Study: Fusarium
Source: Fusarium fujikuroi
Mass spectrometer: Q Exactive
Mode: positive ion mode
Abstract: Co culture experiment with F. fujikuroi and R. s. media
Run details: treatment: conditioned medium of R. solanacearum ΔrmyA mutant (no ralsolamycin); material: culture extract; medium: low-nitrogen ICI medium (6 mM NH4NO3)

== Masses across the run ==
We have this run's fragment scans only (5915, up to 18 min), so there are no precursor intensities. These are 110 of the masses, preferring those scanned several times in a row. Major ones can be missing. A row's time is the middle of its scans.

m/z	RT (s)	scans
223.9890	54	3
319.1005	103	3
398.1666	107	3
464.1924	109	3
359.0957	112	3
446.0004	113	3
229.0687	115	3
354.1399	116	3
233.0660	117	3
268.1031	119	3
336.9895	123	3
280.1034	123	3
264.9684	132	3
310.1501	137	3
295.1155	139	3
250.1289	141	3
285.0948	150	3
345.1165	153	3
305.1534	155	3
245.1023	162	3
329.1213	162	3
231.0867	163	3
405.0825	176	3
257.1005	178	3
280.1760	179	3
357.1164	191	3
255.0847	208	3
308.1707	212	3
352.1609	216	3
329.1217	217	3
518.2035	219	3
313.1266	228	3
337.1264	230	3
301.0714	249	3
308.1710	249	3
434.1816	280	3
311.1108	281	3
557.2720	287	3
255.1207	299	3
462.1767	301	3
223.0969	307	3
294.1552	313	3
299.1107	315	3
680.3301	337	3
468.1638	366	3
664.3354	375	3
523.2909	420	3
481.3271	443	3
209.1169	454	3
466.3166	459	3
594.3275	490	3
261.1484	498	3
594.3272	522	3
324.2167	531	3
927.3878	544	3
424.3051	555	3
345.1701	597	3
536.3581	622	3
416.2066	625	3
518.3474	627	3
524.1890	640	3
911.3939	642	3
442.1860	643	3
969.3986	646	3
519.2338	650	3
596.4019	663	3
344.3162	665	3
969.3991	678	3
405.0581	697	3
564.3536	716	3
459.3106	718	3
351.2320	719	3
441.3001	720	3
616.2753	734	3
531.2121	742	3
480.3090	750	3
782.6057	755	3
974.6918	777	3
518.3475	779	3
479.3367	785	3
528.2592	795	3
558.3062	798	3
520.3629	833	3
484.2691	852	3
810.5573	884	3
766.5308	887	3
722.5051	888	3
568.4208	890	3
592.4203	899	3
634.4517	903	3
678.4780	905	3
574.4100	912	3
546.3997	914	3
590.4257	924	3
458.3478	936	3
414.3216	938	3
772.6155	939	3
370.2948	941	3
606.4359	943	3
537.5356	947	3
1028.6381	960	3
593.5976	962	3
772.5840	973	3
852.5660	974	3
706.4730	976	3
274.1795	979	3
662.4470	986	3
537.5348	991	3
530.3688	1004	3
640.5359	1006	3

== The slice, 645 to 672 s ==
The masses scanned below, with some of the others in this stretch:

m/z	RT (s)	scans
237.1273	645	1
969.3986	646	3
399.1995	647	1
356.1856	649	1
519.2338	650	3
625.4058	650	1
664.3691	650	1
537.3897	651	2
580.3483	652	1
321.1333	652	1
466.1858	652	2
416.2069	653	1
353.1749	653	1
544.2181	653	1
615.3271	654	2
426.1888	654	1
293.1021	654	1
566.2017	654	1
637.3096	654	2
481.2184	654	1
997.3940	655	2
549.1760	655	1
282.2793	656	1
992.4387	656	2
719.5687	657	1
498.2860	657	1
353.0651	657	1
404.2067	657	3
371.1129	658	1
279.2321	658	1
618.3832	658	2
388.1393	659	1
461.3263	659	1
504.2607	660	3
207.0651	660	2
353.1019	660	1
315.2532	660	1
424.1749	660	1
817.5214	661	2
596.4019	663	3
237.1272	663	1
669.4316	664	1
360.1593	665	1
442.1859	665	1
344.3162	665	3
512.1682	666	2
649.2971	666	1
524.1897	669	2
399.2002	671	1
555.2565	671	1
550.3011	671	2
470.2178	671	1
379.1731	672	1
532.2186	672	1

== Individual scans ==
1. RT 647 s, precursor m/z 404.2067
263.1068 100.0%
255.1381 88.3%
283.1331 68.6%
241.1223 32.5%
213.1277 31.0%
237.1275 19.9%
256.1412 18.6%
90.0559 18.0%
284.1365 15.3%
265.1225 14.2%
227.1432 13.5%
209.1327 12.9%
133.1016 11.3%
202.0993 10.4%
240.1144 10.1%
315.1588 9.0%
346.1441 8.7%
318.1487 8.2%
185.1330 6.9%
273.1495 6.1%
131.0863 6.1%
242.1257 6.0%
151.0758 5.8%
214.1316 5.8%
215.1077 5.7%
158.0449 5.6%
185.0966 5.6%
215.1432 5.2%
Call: C22H30NO6+; most likely C22H29NO6 as [M+H]+. No structure assigned.
Assigned peaks:
- 90.0559 C3H8NO2+
- 131.0863 C10H11+
- 133.1016 C10H13+
- 151.0758 C9H11O2+
- 158.0449 C6H8NO4+
- 185.0966 C13H13O+
- 185.1330 C14H17+
- 202.0993 C13H14O2+•
- 209.1327 C16H17+ loss of C6H13NO6
- 213.1277 C15H17O+ loss of C7H13NO5
- 215.1077 C14H15O2+ loss of C8H15NO4
- 215.1432 C15H19O+ loss of C7H11NO5
- 227.1432 C16H19O+ loss of C6H11NO5
- 237.1275 C17H17O+ loss of C5H13NO5
- 240.1144 C16H16O2+•
- 241.1223 C16H17O2+ loss of C6H13NO4
- 255.1381 C17H19O2+ loss of C5H11NO4
- 273.1495 C17H21O3+ loss of C5H9NO3
- 283.1331 C18H19O3+ loss of C4H11NO3
- 318.1487 C21H20NO2+

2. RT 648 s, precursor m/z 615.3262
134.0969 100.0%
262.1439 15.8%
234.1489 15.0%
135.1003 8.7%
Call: Ion formula C33H47N2O9+; adduct and structure open. This ion alone may not settle the call.
Assigned peaks:
- 134.0969 C9H12N+
- 234.1489 C14H20NO2+
- 262.1439 C15H20NO3+

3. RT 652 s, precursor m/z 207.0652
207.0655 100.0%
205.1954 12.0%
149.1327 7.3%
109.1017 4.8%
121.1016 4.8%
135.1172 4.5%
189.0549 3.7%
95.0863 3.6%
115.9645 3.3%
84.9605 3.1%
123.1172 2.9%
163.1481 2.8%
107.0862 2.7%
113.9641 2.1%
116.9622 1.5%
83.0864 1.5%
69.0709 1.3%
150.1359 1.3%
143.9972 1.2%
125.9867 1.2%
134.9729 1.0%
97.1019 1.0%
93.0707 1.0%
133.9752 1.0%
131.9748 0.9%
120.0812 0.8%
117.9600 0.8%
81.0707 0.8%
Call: Tentative composition C11H11O4+. This spectrum alone may not be enough to confirm it.

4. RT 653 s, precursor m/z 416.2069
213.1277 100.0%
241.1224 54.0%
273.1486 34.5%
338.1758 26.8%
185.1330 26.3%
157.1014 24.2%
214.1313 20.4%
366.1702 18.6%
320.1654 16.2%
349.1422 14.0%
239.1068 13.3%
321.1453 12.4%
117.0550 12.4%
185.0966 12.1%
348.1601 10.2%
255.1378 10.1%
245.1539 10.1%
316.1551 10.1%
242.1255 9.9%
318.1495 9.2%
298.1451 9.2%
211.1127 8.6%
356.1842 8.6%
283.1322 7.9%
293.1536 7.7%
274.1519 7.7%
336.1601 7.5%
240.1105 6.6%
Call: [M+H]+ of C23H29NO6; a weak lead is CC=C(C=C(C)C=C(C)C=CC=C(C)C(=O)C1C(=O)NC2(O)CCOC12)C(=O)OC or something close to it.
Structure candidates for C23H29NO6 [M+H]+, most likely first:
- 0.26 CC=C(C=C(C)C=C(C)C=CC=C(C)C(=O)C1C(=O)NC2(O)CCOC12)C(=O)OC
- 0.74 not listed
Assigned peaks:
- 117.0550 C5H9O3+
- 157.1014 C12H13+
- 185.0966 C13H13O+
- 185.1330 C14H17+
- 211.1127 C15H15O+
- 213.1277 C15H17O+
- 239.1068 C16H15O2+ loss of C7H15NO4
- 241.1224 C16H17O2+ loss of C7H13NO4
- 245.1539 C16H21O2+ loss of C7H9NO4
- 273.1486 C17H21O3+ loss of C6H9NO3
- 293.1536 C20H21O2+ loss of C3H9NO4
- 298.1451 C18H20NO3+ loss of C5H10O3
- 316.1551 C18H22NO4+ loss of C5H8O2
- 318.1495 C21H20NO2+
- 320.1654 C21H22NO2+
- 336.1601 C21H22NO3+
- 338.1758 C21H24NO3+ loss of C2H6O3
- 348.1601 C22H22NO3+
- 366.1702 C22H24NO4+

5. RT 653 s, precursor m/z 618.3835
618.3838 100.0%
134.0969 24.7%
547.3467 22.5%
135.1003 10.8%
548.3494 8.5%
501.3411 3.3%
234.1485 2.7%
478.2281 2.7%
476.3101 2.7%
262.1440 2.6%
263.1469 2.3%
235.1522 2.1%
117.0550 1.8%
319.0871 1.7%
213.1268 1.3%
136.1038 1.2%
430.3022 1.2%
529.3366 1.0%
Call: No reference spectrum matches. No confident formula. By mass alone: 134.0969 C9H12N+, 117.0550 C5H9O3+.

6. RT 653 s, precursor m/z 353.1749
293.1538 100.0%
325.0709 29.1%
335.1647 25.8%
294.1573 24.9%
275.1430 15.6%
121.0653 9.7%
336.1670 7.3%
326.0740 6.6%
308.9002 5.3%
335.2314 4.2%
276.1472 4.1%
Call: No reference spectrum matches. Tentative formulas, best first: C22H25O4+ 0.94. Under C22H25O4+: fragment formulas: 335.1647 C22H23O3+, 293.1538 C20H21O2+, 275.1430 C20H19O+, 121.0653 C8H9O+.

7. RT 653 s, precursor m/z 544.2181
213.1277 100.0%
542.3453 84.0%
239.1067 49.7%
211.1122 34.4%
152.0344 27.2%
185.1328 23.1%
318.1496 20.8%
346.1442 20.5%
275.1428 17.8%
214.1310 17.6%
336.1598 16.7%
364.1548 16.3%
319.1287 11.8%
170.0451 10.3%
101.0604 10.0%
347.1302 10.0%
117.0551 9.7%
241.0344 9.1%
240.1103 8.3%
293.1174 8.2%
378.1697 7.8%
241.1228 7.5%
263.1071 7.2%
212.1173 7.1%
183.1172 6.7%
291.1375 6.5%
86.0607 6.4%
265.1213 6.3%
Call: C28H34NO10+; most likely C28H33NO10 as [M+H]+. No structure assigned.
Assigned peaks:
- 86.0607 C4H8NO+
- 101.0604 C5H9O2+
- 117.0551 C5H9O3+
- 152.0344 C7H6NO3+
- 170.0451 C7H8NO4+
- 183.1172 C14H15+
- 185.1328 C14H17+
- 211.1122 C15H15O+
- 213.1277 C15H17O+
- 239.1067 C16H15O2+
- 241.0344 C10H9O7+
- 241.1228 C16H17O2+
- 263.1071 C18H15O2+
- 293.1174 C19H17O3+
- 318.1496 C21H20NO2+
- 319.1287 C13H21NO8+•
- 336.1598 C21H22NO3+
- 346.1442 C22H20NO3+ loss of C6H14O7
- 347.1302 C22H19O4+ loss of C6H15NO6
- 364.1548 C22H22NO4+ loss of C6H12O6
- 378.1697 C23H24NO4+ loss of C5H10O6

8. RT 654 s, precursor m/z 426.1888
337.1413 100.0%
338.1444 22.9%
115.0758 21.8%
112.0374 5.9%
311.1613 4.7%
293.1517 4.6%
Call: C22H29NNaO6+; most likely C22H29NO6 as [M+Na]+. No structure assigned.
Assigned peaks:
- 112.0374 C3H7NNaO2+
- 115.0758 C6H11O2+
- 293.1517 C18H22NaO2+ loss of C4H7NO4
- 337.1413 C19H22NaO4+ loss of C3H7NO2

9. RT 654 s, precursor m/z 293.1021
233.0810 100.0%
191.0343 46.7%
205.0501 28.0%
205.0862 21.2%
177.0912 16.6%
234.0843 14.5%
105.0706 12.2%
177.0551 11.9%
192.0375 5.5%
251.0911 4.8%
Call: C15H17O6+; most likely C15H16O6 as [M+H]+. No structure assigned.
Assigned peaks:
- 105.0706 C8H9+ loss of C7H8O6
- 177.0551 C10H9O3+ loss of C5H8O3
- 177.0912 C11H13O2+ loss of C4H4O4
- 191.0343 C10H7O4+ loss of C5H10O2
- 205.0501 C11H9O4+ loss of C4H8O2
- 205.0862 C12H13O3+ loss of C3H4O3
- 233.0810 C13H13O4+ loss of C2H4O2

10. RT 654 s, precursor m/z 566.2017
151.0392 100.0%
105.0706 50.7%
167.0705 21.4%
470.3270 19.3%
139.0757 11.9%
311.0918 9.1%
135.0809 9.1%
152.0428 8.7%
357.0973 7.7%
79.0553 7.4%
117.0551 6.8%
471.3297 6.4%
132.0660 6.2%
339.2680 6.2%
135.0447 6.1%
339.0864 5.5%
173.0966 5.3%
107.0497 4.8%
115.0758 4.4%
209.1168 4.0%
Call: Comes out with scan 7, and together they fit one molecule, C28H33NO10, as [M+H]+ there and [M+Na]+ here. So this ion is probably C28H33NNaO10+.
Assigned peaks:
- 79.0553 C6H7+
- 105.0706 C8H9+
- 107.0497 C7H7O+
- 115.0758 C6H11O2+
- 117.0551 C5H9O3+
- 132.0660 C5H10NO3+
- 135.0447 C8H7O2+
- 135.0809 C9H11O+
- 139.0757 C8H11O2+
- 151.0392 C8H7O3+
- 167.0705 C9H11O3+
- 173.0966 C12H13O+
- 311.0918 C18H15O5+

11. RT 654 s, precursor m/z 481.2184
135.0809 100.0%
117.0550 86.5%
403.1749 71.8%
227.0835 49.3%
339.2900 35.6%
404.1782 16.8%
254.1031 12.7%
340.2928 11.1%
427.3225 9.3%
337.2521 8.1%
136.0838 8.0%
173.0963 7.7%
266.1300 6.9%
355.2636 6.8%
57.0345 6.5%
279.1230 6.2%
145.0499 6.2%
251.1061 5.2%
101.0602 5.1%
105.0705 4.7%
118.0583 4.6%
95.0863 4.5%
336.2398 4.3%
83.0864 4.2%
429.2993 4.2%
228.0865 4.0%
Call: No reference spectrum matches. No confident formula. By mass alone: 135.0809 C9H11O+, 117.0550 C5H9O3+, 101.0602 C5H9O2+.

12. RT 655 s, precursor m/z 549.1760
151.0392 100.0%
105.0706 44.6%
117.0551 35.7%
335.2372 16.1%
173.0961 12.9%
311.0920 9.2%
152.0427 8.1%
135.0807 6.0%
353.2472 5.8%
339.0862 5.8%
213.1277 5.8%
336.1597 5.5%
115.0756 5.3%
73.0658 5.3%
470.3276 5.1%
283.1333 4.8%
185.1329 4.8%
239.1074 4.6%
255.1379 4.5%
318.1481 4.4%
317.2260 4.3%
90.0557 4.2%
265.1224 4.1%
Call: Tentative composition C30H29O10+.
Assigned peaks:
- 73.0658 C4H9O+
- 105.0706 C8H9+
- 115.0756 C6H11O2+
- 117.0551 C5H9O3+
- 135.0807 C9H11O+
- 151.0392 C8H7O3+
- 173.0961 C12H13O+
- 185.1329 C14H17+
- 213.1277 C15H17O+
- 239.1074 C16H15O2+
- 255.1379 C17H19O2+
- 265.1224 C18H17O2+
- 283.1333 C18H19O3+
- 311.0920 C18H15O5+
- 339.0862 C19H15O6+

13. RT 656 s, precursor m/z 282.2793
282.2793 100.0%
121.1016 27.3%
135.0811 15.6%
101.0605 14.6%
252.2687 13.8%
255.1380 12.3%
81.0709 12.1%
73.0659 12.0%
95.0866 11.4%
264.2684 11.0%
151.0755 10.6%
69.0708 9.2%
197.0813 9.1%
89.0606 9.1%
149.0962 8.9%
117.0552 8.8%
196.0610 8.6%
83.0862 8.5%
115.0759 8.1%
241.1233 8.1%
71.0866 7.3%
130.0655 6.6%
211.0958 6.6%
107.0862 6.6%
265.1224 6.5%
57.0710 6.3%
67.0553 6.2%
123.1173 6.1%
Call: Ion formula C18H36NO+; adduct and structure open.

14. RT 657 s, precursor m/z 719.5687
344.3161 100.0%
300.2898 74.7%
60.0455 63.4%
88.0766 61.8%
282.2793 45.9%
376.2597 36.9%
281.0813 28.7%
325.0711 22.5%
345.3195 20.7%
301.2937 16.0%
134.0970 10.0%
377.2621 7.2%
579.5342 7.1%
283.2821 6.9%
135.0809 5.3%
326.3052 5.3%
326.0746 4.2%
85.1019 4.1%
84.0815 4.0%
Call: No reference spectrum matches. No confident formula. By mass alone: 135.0809 C9H11O+, 134.0970 C9H12N+, 88.0766 C4H10NO+.

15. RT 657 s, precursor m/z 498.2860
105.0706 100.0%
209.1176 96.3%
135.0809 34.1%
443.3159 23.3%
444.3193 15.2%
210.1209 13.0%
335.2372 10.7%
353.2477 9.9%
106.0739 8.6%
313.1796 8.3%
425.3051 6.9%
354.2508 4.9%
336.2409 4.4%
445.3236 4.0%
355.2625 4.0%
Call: Tentative composition C29H40NO6+.
Assigned peaks:
- 105.0706 C8H9+
- 135.0809 C9H11O+
- 209.1176 C12H17O3+
- 313.1796 C20H25O3+ loss of C9H15NO3
- 335.2372 C24H31O+ loss of C5H9NO5
- 353.2477 C24H33O2+ loss of C5H7NO4

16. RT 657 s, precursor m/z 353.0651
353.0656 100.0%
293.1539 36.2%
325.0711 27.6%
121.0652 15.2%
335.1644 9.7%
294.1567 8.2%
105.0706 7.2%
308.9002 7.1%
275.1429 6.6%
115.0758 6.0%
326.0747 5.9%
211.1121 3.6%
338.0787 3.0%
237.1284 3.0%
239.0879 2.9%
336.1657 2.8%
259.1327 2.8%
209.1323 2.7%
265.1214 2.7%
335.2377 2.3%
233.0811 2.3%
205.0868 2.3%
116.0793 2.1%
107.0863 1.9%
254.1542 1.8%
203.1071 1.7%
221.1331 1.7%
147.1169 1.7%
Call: Tentative composition C19H13O7+.

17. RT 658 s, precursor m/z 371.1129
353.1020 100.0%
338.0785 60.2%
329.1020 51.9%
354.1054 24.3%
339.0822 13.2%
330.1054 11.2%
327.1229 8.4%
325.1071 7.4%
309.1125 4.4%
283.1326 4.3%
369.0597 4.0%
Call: Ion formula C20H19O7+; adduct and structure open.
Assigned peaks:
- 309.1125 C19H17O4+ loss of CH2O3
- 325.1071 C19H17O5+ loss of CH2O2
- 327.1229 C19H19O5+ loss of CO2
- 329.1020 C18H17O6+ loss of C2H2O
- 338.0785 C19H14O6+•
- 353.1020 C20H17O6+ loss of H2O

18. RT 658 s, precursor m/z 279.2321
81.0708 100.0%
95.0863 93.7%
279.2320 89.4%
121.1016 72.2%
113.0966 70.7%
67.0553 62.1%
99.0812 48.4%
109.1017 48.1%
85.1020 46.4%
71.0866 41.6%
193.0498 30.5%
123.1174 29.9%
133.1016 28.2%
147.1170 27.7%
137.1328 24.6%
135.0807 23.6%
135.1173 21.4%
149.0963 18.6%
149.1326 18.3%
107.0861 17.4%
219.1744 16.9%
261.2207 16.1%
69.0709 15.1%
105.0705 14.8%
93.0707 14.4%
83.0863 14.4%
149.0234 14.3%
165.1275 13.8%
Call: Ion formula C18H31O2+; adduct and structure open.
Assigned peaks:
- 67.0553 C5H7+
- 69.0709 C5H9+
- 71.0866 C5H11+
- 81.0708 C6H9+ loss of C12H22O2
- 83.0863 C6H11+ loss of C12H20O2
- 85.1020 C6H13+ loss of C12H18O2
- 93.0707 C7H9+ loss of C11H22O2
- 95.0863 C7H11+ loss of C11H20O2
- 99.0812 C6H11O+ loss of C12H20O
- 105.0705 C8H9+ loss of C10H22O2
- 107.0861 C8H11+ loss of C10H20O2
- 109.1017 C8H13+ loss of C10H18O2
- 113.0966 C7H13O+ loss of C11H18O
- 121.1016 C9H13+ loss of C9H18O2
- 123.1174 C9H15+ loss of C9H16O2
- 133.1016 C10H13+ loss of C8H18O2
- 135.0807 C9H11O+ loss of C9H20O
- 135.1173 C10H15+ loss of C8H16O2
- 137.1328 C10H17+ loss of C8H14O2
- 147.1170 C11H15+ loss of C7H16O2
- 149.0963 C10H13O+ loss of C8H18O
- 149.1326 C11H17+ loss of C7H14O2
- 165.1275 C11H17O+ loss of C7H14O
- 219.1744 C15H23O+ loss of C3H8O
- 279.2320 C18H31O2+ (precursor)

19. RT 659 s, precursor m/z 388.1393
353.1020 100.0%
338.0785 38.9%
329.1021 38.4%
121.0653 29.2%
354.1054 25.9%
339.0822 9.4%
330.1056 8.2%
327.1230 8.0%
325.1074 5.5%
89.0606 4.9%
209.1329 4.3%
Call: C20H22NO7+; most likely C20H18O7 as [M+NH4]+. No structure assigned.
Assigned peaks:
- 89.0606 C4H9O2+
- 121.0653 C8H9O+
- 209.1329 C16H17+ loss of C4H5NO7
- 325.1074 C19H17O5+ loss of CH5NO2
- 327.1230 C19H19O5+ loss of CH3NO2
- 329.1021 C18H17O6+ loss of C2H5NO
- 338.0785 C19H14O6+•
- 353.1020 C20H17O6+ loss of H2O + NH3

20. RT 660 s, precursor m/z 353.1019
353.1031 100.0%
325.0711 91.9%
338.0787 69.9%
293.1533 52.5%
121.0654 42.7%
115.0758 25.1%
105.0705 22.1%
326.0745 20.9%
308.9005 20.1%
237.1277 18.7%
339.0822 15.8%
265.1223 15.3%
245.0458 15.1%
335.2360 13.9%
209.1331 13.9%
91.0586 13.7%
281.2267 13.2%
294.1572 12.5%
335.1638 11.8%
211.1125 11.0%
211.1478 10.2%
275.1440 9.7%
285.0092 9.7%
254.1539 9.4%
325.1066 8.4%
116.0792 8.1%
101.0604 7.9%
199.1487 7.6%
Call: Comes out with scan 19, and together they fit one molecule, C20H18O7, as [M+NH4]+ there and [M+H-H2O]+ here. That would make the ion C20H17O6+.
Assigned peaks:
- 101.0604 C5H9O2+
- 105.0705 C8H9+
- 121.0654 C8H9O+
- 237.1277 C17H17O+ loss of C3O5
- 245.0458 C13H9O5+ loss of C7H8O
- 265.1223 C18H17O2+ loss of C2O4
- 325.0711 C18H13O6+ loss of C2H4
- 338.0787 C19H14O6+•
- 353.1031 C20H17O6+ (precursor)

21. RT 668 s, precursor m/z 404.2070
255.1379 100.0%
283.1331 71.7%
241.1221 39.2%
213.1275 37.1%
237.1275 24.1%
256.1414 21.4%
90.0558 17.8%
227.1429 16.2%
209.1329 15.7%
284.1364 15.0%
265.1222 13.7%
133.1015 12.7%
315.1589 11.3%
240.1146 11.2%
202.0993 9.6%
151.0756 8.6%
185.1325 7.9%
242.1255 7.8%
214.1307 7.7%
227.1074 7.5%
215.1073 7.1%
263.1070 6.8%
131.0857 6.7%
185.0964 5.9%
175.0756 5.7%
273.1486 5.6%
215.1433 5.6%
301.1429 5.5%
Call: C22H30NO6+; most likely C22H29NO6 as [M+H]+. No structure assigned.
Assigned peaks:
- 90.0558 C3H8NO2+
- 131.0857 C10H11+
- 133.1015 C10H13+
- 151.0756 C9H11O2+
- 175.0756 C11H11O2+
- 185.0964 C13H13O+
- 185.1325 C14H17+
- 209.1329 C16H17+ loss of C6H13NO6
- 213.1275 C15H17O+ loss of C7H13NO5
- 215.1073 C14H15O2+ loss of C8H15NO4
- 215.1433 C15H19O+ loss of C7H11NO5
- 227.1074 C15H15O2+ loss of C7H15NO4
- 237.1275 C17H17O+ loss of C5H13NO5
- 240.1146 C16H16O2+•
- 241.1221 C16H17O2+ loss of C6H13NO4
- 255.1379 C17H19O2+ loss of C5H11NO4
- 273.1486 C17H21O3+ loss of C5H9NO3
- 283.1331 C18H19O3+ loss of C4H11NO3
- 315.1589 C19H23O4+ loss of C3H7NO2

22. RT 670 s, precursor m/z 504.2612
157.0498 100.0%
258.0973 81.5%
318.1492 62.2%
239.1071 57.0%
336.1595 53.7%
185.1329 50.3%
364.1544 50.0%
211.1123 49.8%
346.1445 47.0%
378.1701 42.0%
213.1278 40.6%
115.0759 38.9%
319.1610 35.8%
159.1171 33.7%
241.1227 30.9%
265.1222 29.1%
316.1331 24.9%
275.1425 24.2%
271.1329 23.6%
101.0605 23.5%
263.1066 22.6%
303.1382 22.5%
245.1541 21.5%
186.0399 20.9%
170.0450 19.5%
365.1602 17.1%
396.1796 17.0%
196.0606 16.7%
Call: Tentative composition C27H38NO8+. A better scan would help confirm this.
Assigned peaks:
- 101.0605 C5H9O2+
- 115.0759 C6H11O2+
- 157.0498 C7H9O4+
- 159.1171 C12H15+
- 170.0450 C7H8NO4+
- 185.1329 C14H17+
- 186.0399 C7H8NO5+
- 196.0606 C9H10NO4+
- 211.1123 C15H15O+
- 213.1278 C15H17O+
- 239.1071 C16H15O2+
- 241.1227 C16H17O2+
- 245.1541 C16H21O2+
- 258.0973 C11H16NO6+
- 263.1066 C18H15O2+
- 265.1222 C18H17O2+
- 271.1329 C17H19O3+
- 316.1331 C18H20O5+•
- 364.1544 C19H24O7+•
- 378.1701 C20H26O7+•
- 396.1796 C20H28O8+•

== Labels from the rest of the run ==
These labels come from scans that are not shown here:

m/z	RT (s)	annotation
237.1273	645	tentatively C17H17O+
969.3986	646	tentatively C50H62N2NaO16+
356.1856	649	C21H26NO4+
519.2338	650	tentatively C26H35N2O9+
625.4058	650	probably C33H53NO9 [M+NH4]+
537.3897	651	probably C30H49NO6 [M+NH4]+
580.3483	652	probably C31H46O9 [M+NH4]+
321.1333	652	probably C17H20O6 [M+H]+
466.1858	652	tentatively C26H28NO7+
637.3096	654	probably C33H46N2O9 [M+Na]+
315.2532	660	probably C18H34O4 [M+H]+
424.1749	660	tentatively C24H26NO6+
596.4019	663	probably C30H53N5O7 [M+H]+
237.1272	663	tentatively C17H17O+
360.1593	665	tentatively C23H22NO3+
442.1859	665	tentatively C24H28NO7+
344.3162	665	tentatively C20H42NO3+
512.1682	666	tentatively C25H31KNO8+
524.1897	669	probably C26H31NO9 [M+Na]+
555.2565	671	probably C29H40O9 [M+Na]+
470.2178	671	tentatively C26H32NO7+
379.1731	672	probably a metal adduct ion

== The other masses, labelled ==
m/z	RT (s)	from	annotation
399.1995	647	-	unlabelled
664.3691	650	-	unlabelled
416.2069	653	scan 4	tentatively CC=C(C=C(C)C=C(C)C=CC=C(C)C(=O)C1C(=O)NC2(O)CCOC12)C(=O)OC or an isomer, C23H29NO6 [M+H]+
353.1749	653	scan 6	unlabelled
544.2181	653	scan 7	probably C28H33NO10 [M+H]+
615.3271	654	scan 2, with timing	probably [M+H]+ of the molecule that gives 637.3096 (C33H46N2O9)
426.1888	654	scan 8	probably C22H29NO6 [M+Na]+
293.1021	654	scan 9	probably C15H16O6 [M+H]+
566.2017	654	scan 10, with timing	probably [M+Na]+ of the molecule that gives 544.2181 (C28H33NO10)
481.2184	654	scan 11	unlabelled
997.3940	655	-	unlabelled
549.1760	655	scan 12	tentatively C30H29O10+
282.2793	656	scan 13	probably C18H36NO+
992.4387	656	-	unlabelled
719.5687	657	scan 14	unlabelled
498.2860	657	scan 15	tentatively C29H40NO6+
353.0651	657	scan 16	tentatively C19H13O7+
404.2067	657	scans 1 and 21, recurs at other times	probably C22H29NO6 [M+H]+ (perhaps background, or a peak's tail)
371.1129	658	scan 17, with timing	probably [M+H]+ of the molecule that gives 388.1393 (C20H18O7)
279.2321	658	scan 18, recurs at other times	C18H31O2+ (perhaps background, or a peak's tail)
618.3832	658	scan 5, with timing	probably [M+Na]+ of the molecule that gives 596.4019 (C30H53N5O7)
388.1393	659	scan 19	probably C20H18O7 [M+NH4]+
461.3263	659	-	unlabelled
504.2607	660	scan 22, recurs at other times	tentatively C27H38NO8+ (perhaps background, or a peak's tail)
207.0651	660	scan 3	tentatively C11H11O4+
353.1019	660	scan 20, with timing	probably [M+H-H2O]+ of the molecule that gives 388.1393 (C20H18O7)
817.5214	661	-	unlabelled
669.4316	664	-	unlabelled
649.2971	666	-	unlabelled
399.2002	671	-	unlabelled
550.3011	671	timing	probably [M+NH4]+ of the molecule that gives 555.2565 (C29H40O9)
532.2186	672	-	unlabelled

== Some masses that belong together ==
- At 653 s, 2 masses probably come from one molecule, C28H33NO10: 544.2181 [M+H]+ and 566.2017 [M+Na]+.
- At 654 s, 2 masses probably come from one molecule, C33H46N2O9: 637.3096 [M+Na]+ and 615.3271 [M+H]+.
- At 659 s, 3 masses probably come from one molecule, C20H18O7: 388.1393 [M+NH4]+, 371.1129 [M+H]+ and 353.1019 [M+H-H2O]+.
- At 663 s, 2 masses probably come from one molecule, C30H53N5O7: 596.4019 [M+H]+ and 618.3832 [M+Na]+.
- At 671 s, 2 masses probably come from one molecule, C29H40O9: 555.2565 [M+Na]+ and 550.3011 [M+NH4]+.